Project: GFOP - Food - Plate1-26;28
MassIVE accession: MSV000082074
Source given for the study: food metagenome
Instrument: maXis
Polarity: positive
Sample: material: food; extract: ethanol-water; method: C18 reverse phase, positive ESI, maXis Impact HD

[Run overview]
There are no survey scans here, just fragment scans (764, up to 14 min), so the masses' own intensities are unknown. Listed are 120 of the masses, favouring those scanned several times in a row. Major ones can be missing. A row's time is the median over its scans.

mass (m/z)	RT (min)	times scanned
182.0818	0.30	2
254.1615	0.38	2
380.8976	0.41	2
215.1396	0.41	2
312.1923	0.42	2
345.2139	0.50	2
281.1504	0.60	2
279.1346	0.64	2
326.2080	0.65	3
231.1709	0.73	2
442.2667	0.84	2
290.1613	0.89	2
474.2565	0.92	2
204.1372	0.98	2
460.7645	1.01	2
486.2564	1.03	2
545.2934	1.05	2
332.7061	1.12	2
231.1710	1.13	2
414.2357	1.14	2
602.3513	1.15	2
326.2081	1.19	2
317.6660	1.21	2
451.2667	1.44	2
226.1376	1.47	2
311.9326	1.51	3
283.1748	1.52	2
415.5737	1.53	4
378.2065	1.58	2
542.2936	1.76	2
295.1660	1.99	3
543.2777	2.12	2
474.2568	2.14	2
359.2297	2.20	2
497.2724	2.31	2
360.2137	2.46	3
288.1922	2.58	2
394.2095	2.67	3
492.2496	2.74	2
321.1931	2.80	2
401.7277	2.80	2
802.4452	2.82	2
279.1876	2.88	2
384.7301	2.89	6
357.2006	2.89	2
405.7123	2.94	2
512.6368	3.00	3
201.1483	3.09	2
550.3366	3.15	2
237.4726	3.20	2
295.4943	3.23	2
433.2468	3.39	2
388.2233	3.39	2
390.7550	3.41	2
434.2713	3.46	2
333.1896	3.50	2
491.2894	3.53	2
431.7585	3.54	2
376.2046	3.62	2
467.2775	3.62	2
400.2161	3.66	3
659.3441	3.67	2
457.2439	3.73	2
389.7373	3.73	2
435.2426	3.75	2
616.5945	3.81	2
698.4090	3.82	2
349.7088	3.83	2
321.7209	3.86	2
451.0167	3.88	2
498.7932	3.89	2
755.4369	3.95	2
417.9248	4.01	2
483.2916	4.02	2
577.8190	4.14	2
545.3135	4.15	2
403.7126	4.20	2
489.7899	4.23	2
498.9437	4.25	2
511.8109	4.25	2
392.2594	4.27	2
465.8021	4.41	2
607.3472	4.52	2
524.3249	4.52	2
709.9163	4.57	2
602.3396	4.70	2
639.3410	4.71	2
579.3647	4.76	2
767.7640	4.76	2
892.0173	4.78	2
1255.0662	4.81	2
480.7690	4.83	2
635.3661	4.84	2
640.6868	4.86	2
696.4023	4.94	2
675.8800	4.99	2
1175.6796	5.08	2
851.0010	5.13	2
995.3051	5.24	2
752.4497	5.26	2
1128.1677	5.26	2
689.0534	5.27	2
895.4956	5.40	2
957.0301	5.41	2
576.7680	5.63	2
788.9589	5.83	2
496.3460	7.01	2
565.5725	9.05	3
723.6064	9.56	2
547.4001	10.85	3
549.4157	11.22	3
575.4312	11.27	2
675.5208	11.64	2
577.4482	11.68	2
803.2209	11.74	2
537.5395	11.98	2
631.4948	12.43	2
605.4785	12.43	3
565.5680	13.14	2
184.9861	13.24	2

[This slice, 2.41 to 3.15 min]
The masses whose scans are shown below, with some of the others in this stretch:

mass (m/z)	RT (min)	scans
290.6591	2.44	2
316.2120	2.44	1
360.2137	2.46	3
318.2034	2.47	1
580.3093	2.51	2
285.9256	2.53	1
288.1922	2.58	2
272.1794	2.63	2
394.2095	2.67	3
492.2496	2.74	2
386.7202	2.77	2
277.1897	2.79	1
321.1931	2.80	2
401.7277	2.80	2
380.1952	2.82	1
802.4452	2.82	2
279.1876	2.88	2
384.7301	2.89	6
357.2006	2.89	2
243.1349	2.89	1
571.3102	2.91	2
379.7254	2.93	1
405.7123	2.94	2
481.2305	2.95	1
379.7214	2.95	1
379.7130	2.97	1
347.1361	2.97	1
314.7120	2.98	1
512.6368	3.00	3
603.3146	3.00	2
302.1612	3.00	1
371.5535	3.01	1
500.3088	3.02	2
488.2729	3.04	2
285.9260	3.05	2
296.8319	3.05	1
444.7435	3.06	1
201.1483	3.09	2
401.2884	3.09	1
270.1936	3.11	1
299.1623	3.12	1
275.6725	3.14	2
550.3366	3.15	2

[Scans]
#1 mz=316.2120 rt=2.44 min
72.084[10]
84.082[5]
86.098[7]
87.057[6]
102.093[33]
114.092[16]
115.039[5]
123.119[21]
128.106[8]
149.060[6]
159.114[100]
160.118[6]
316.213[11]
Composition C16H30NO5+; not identified further. This scan alone may not settle the call. Some main peaks are unassigned, so the spectrum may be mixed.

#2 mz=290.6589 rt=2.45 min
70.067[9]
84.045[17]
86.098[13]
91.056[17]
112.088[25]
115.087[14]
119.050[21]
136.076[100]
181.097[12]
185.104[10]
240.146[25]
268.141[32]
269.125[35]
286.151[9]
Low-mass fragments fit 84.045 C4H6NO+. Possible markers: 84.045 (glutamate or glutamine fragment). No formula scored well. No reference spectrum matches.

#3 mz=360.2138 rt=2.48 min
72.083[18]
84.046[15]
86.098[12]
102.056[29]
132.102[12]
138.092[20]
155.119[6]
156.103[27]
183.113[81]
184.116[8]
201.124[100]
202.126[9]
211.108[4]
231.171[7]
Tentatively Glu-Val-Leu, CC(C)CC(NC(=O)C(NC(=O)C(N)CCC(=O)O)C(C)C)C(=O)O or a related isomer (C16H29N3O6, [M+H]+).
Annotated peaks:
- 231.171: C11H23N2O3+
- 211.108: C10H15N2O3+
- 201.124: C9H17N2O3+
- 183.113: C9H15N2O2+
- 156.103: C8H14NO2+
- 155.119: C8H15N2O+
- 138.092: C8H12NO+
- 132.102: C6H14NO2+
- 102.056: C4H8NO2+
- 86.098: C5H12N+
Possible structures for C16H29N3O6 [M+H]+ (probability):
- Glu-Val-Leu, CC(C)CC(NC(=O)C(NC(=O)C(N)CCC(=O)O)C(C)C)C(=O)O, p=0.32
- Glu-Val-Ile, CCC(C)C(NC(=O)C(NC(=O)C(N)CCC(=O)O)C(C)C)C(=O)O, p=0.11
- something else, p=0.57

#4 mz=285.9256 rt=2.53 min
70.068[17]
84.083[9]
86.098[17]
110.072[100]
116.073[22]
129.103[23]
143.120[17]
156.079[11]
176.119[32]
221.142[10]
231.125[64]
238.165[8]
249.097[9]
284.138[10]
No formula scored well. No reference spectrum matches.

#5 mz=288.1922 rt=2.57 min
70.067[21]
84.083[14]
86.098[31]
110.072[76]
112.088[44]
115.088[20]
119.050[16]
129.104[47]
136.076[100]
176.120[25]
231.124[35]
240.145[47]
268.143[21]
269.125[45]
C13H26N3O4+; most likely C13H25N3O4 as [M+H]+. No structure assigned. This scan alone may not settle the call.
Annotated peaks:
- 136.076: C8H10NO+
- 119.050: C8H7O+
- 115.088: C5H11N2O+
- 112.088: C5H10N3+
- 110.072: C5H8N3+
- 86.098: C5H12N+
Possible structures for C13H25N3O4 [M+H]+ (probability):
- Gly-Ile-Val, CCC(C)C(NC(=O)CN)C(=O)NC(C(=O)O)C(C)C, p=0.06
- Gly-Val-Ile, CCC(C)C(NC(=O)C(NC(=O)CN)C(C)C)C(=O)O, p=0.05
- something else, p=0.89

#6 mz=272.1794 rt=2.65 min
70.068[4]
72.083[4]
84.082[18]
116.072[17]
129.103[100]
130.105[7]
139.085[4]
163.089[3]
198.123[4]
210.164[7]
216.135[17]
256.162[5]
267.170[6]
Low-mass fragments fit 84.082 C5H10N+. Possible markers: 84.082 (lysine or pipecolate immonium). No formula scored well. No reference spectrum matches.

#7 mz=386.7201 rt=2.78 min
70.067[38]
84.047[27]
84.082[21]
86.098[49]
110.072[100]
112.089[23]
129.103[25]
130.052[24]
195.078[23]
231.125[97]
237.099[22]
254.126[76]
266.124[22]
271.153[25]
Low-mass fragments fit 86.098 C5H12N+, 84.082 C5H10N+. Possible markers: 86.098 (leucine or isoleucine immonium), 84.082 (lysine or pipecolate immonium). No formula scored well. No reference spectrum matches.

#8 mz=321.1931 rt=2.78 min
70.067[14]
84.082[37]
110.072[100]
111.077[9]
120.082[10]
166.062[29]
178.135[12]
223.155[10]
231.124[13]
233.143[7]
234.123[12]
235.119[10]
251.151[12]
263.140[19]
C16H25N4O3+; most likely C16H24N4O3 as [M+H]+. No structure assigned. Likely class: Cinnamic acids and derivatives. This scan alone may not settle the call.
Annotated peaks:
- 263.140: C14H19N2O3+ loss of C2H6N2
- 251.151: C12H19N4O2+ loss of C4H6O
- 235.119: C11H15N4O2+ loss of C5H10O
- 234.123: C12H16N3O2+ loss of C4H9NO
- 231.124: C12H15N4O+ loss of C4H10O2
- 223.155: C11H19N4O+ loss of C5H6O2
- 178.135: C10H16N3+
- 166.062: C7H8N3O2+
- 120.082: C8H10N+
- 110.072: C5H8N3+
Possible structures for C16H24N4O3 [M+H]+ (probability):
- CN=C(N)NCCCCNC(=O)C=Cc1ccc(O)c(OC)c1 (in silico), p=0.16
- something else, p=0.84

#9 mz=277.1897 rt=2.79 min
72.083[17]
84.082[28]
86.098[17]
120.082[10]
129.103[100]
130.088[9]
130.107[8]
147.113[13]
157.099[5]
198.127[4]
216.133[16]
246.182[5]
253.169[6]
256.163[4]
Low-mass fragments fit 130.088 C6H12NO2+. Candidate ion formulas, none certain: C16H25N2O2+, score 0.10. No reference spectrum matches.

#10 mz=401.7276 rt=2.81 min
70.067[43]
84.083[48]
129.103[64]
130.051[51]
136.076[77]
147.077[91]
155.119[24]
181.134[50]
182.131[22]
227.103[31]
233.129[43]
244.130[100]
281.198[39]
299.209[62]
Low-mass fragments fit 147.077 C5H11N2O3+, 130.051 C5H8NO3+. No formula scored well. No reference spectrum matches.

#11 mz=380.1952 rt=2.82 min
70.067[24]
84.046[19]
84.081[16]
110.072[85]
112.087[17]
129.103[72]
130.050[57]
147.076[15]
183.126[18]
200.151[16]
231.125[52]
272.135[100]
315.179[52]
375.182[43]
Low-mass fragments fit 147.076 C5H11N2O3+, 130.050 C5H8NO3+, 84.081 C5H10N+. Possible markers: 84.081 (lysine or pipecolate immonium). No formula scored well. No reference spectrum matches.

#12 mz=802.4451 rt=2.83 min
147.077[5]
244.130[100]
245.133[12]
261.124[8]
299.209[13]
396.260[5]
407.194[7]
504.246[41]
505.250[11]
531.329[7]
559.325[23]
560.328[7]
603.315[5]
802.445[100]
Tentatively CC(NC(=O)C(N)CCCCN)C(=O)NC(C(=O)N1CCCC1C(=O)NC(Cc1ccc(O)cc1)C(=O)N1CCCC1C(=O)NC(CCC(N)=O)C(=O)O)C(C)C or a related isomer (C38H59N9O10, [M+H]+).
Annotated peaks:
- 802.445: precursor
- 299.209: C14H27N4O3+
- 261.124: C14H17N2O3+
- 244.130: C10H18N3O4+
- 147.077: C5H11N2O3+

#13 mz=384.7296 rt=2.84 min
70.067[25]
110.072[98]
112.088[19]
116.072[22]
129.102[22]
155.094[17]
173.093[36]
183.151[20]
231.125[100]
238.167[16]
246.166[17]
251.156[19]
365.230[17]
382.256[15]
Low-mass fragments fit 116.072 C5H10NO2+. No formula scored well. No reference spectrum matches.

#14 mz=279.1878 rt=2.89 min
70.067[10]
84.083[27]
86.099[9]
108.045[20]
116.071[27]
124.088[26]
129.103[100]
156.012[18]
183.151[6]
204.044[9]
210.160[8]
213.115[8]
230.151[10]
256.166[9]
No formula scored well. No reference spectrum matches.

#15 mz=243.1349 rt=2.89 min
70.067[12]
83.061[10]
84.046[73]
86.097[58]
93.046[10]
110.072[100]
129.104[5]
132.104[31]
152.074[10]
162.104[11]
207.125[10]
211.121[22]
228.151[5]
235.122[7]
C11H19N2O4+; most likely C11H18N2O4 as [M+H]+. No structure assigned. This scan alone may not settle the call.
Annotated peaks:
- 132.104: C6H14NO2+
- 86.097: C5H12N+
- 83.061: C4H7N2+
Possible structures for C11H18N2O4 [M+H]+ (probability):
- Pyroglutamylleucine, CC(C)CC(NC(=O)C1CCC(=O)N1)C(=O)O, p=0.19
- something else, p=0.81

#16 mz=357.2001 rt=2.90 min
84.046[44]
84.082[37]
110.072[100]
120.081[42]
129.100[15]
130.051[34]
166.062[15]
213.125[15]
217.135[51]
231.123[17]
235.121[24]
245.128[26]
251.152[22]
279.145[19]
Low-mass fragments fit 130.051 C5H8NO3+, 120.081 C8H10N+. Possible markers: 120.081 (phenylalanine immonium). No formula scored well. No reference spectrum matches.

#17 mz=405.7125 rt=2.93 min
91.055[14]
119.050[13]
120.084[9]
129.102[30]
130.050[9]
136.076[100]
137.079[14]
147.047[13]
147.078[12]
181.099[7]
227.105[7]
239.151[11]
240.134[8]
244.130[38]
Low-mass fragments fit 130.050 C5H8NO3+, 91.055 C7H7+. No formula scored well. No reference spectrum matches.

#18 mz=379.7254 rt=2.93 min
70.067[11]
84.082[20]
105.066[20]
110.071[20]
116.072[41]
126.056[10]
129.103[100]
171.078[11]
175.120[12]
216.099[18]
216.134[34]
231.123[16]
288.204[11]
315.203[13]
Low-mass fragments fit 126.056 C6H8NO2+, 116.072 C5H10NO2+, 110.071 C5H8N3+. Possible markers: 110.071 (histidine immonium). No formula scored well. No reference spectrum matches.

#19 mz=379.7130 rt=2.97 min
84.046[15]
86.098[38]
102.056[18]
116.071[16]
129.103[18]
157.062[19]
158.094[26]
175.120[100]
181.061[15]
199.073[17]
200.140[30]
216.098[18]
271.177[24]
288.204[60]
Low-mass fragments fit 116.071 C5H10NO2+, 102.056 C4H8NO2+, 86.098 C5H12N+, 84.046 C4H6NO+. Possible markers: 86.098 (leucine or isoleucine immonium). No formula scored well. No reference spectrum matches.

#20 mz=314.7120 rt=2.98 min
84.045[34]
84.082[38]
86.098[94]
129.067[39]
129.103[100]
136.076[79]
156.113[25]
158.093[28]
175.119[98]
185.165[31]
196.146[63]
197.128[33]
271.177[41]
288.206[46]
Low-mass fragments fit 86.098 C5H12N+, 84.045 C4H6NO+. Possible markers: 86.098 (leucine or isoleucine immonium), 84.045 (glutamate or glutamine fragment). No formula scored well. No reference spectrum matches.

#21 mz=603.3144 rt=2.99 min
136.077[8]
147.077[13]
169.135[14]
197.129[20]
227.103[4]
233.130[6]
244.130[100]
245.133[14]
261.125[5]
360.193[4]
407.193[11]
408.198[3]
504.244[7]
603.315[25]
[M+H]+ of C29H42N6O8; probably CC(C)C(N)C(=O)N1CCCC1C(=O)NC(Cc1ccc(O)cc1)C(=O)N1CCCC1C(=O)NC(CCC(N)=O)C(=O)O or a near isomer. Likely class: Polypeptides.
Annotated peaks:
- 603.315: precursor
- 504.244: C24H34N5O7+ loss of C5H9NO
- 360.193: C19H26N3O4+
- 261.125: C14H17N2O3+
- 244.130: C10H18N3O4+
- 233.130: C13H17N2O2+
- 227.103: C10H15N2O4+
- 197.129: C10H17N2O2+
- 169.135: C9H17N2O+
- 147.077: C5H11N2O3+
- 136.077: C8H10NO+

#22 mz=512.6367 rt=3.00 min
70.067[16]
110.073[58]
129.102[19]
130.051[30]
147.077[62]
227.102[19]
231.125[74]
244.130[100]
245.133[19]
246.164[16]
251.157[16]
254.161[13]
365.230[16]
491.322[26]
Low-mass fragments fit 130.051 C5H8NO3+. No formula scored well. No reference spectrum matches.

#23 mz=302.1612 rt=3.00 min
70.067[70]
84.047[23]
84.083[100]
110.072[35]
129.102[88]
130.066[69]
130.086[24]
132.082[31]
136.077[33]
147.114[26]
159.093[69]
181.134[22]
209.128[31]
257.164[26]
Low-mass fragments fit 136.077 C8H10NO+. Possible markers: 136.077 (tyrosine immonium). No formula scored well. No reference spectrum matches.

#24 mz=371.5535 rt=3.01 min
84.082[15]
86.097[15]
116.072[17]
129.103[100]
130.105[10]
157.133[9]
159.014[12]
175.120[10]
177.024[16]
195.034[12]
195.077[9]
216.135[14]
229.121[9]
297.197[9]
Low-mass fragments fit 116.072 C5H10NO2+, 86.097 C5H12N+, 84.082 C5H10N+. Possible markers: 86.097 (leucine or isoleucine immonium), 84.082 (lysine or pipecolate immonium). No formula scored well. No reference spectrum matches.

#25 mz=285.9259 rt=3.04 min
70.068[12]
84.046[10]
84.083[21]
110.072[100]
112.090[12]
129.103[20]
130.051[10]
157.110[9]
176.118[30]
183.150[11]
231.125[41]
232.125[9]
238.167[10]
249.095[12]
Low-mass fragments fit 84.046 C4H6NO+. No formula scored well. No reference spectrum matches.

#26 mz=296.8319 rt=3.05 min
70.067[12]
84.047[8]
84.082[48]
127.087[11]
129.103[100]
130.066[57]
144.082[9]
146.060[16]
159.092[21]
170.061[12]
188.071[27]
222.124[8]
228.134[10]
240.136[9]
No formula scored well. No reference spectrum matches.

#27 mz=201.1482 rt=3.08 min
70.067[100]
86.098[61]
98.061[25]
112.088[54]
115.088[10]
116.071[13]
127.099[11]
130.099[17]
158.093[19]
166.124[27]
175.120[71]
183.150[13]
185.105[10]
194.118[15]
No formula scored well. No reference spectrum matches.

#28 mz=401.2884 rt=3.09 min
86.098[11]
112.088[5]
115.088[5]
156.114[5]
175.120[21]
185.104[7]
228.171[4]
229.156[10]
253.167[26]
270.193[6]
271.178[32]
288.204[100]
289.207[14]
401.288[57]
[M+H]+ of C18H36N6O4; probably leucylisoleucylarginine, CCC(C)C(NC(=O)C(N)CC(C)C)C(=O)NC(CCCN=C(N)N)C(=O)O or a near isomer.
Annotated peaks:
- 401.288: precursor
- 288.204: C12H26N5O3+
- 271.178: C12H23N4O3+
- 270.193: C12H24N5O2+
- 253.167: C12H21N4O2+
- 229.156: C11H21N2O3+
- 228.171: C11H22N3O2+
- 185.104: C7H13N4O2+
- 175.120: C6H15N4O2+
- 156.114: C7H14N3O+
- 115.088: C5H11N2O+
- 112.088: C5H10N3+

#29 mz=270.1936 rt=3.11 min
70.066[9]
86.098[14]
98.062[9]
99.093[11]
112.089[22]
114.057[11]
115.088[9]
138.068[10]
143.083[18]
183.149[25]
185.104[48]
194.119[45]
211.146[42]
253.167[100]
Tentative composition C12H24N5O2+.
Annotated peaks:
- 253.167: C12H21N4O2+ loss of NH3
- 211.146: C11H19N2O2+ loss of CH5N3
- 185.104: C7H13N4O2+ loss of C5H11N
- 183.149: C10H19N2O+ loss of C2H5N3O
- 143.083: C6H11N2O2+
- 115.088: C5H11N2O+
- 99.093: C5H11N2+
- 98.062: C5H8NO+
- 86.098: C5H12N+
- 70.066: C4H8N+

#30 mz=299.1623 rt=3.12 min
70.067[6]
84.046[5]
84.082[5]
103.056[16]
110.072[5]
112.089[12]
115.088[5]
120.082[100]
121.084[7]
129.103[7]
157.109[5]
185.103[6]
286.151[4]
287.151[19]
Low-mass fragments fit 157.109 C6H13N4O+, 120.082 C8H10N+, 115.088 C5H11N2O+, 103.056 C8H7+. Possible markers: 120.082 (phenylalanine immonium). No formula scored well. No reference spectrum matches.

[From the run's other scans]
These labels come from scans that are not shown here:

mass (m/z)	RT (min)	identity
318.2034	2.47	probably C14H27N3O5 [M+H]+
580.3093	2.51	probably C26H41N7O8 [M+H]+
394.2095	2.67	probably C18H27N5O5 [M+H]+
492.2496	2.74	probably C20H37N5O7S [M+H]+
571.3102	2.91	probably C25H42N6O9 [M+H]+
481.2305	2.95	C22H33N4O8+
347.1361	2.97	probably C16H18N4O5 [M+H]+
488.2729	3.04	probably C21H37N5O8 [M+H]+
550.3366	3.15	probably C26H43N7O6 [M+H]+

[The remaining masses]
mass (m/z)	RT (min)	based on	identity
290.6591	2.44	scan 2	unlabelled
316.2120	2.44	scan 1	probably C16H30NO5+ (the spectrum may be mixed)
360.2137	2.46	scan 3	tentatively Glu-Val-Leu or an isomer, C16H29N3O6 [M+H]+
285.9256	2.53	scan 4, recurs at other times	unlabelled (perhaps background, or a peak's tail)
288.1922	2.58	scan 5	probably C13H25N3O4 [M+H]+
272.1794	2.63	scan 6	unlabelled
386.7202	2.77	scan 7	unlabelled
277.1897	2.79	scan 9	unlabelled
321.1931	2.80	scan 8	probably C16H24N4O3 [M+H]+
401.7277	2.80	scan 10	unlabelled
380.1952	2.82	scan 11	unlabelled
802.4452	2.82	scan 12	tentatively CC(NC(=O)C(N)CCCCN)C(=O)NC(C(=O)N1CCCC1C(=O)NC(Cc1ccc(O)cc1)C(=O)N1CCCC1C(=O)NC(CCC(N)=O)C(=O)O)C(C)C or an isomer, C38H59N9O10 [M+H]+
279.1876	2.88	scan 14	unlabelled
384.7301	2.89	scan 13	unlabelled
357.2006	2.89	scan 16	unlabelled
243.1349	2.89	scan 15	probably C11H18N2O4 [M+H]+
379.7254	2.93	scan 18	unlabelled
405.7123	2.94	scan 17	unlabelled
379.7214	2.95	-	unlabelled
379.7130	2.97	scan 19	unlabelled
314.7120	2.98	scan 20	unlabelled
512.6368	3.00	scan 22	unlabelled
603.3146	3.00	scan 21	likely CC(C)C(N)C(=O)N1CCCC1C(=O)NC(Cc1ccc(O)cc1)C(=O)N1CCCC1C(=O)NC(CCC(N)=O)C(=O)O or an isomer, C29H42N6O8 [M+H]+
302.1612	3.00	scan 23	unlabelled
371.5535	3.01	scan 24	unlabelled
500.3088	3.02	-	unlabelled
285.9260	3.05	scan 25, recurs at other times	unlabelled (perhaps background, or a peak's tail)
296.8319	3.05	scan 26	unlabelled
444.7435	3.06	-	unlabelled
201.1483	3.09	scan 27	unlabelled
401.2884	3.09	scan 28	likely leucylisoleucylarginine or an isomer, C18H36N6O4 [M+H]+
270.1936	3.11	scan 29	tentatively C12H24N5O2+
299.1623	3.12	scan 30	unlabelled
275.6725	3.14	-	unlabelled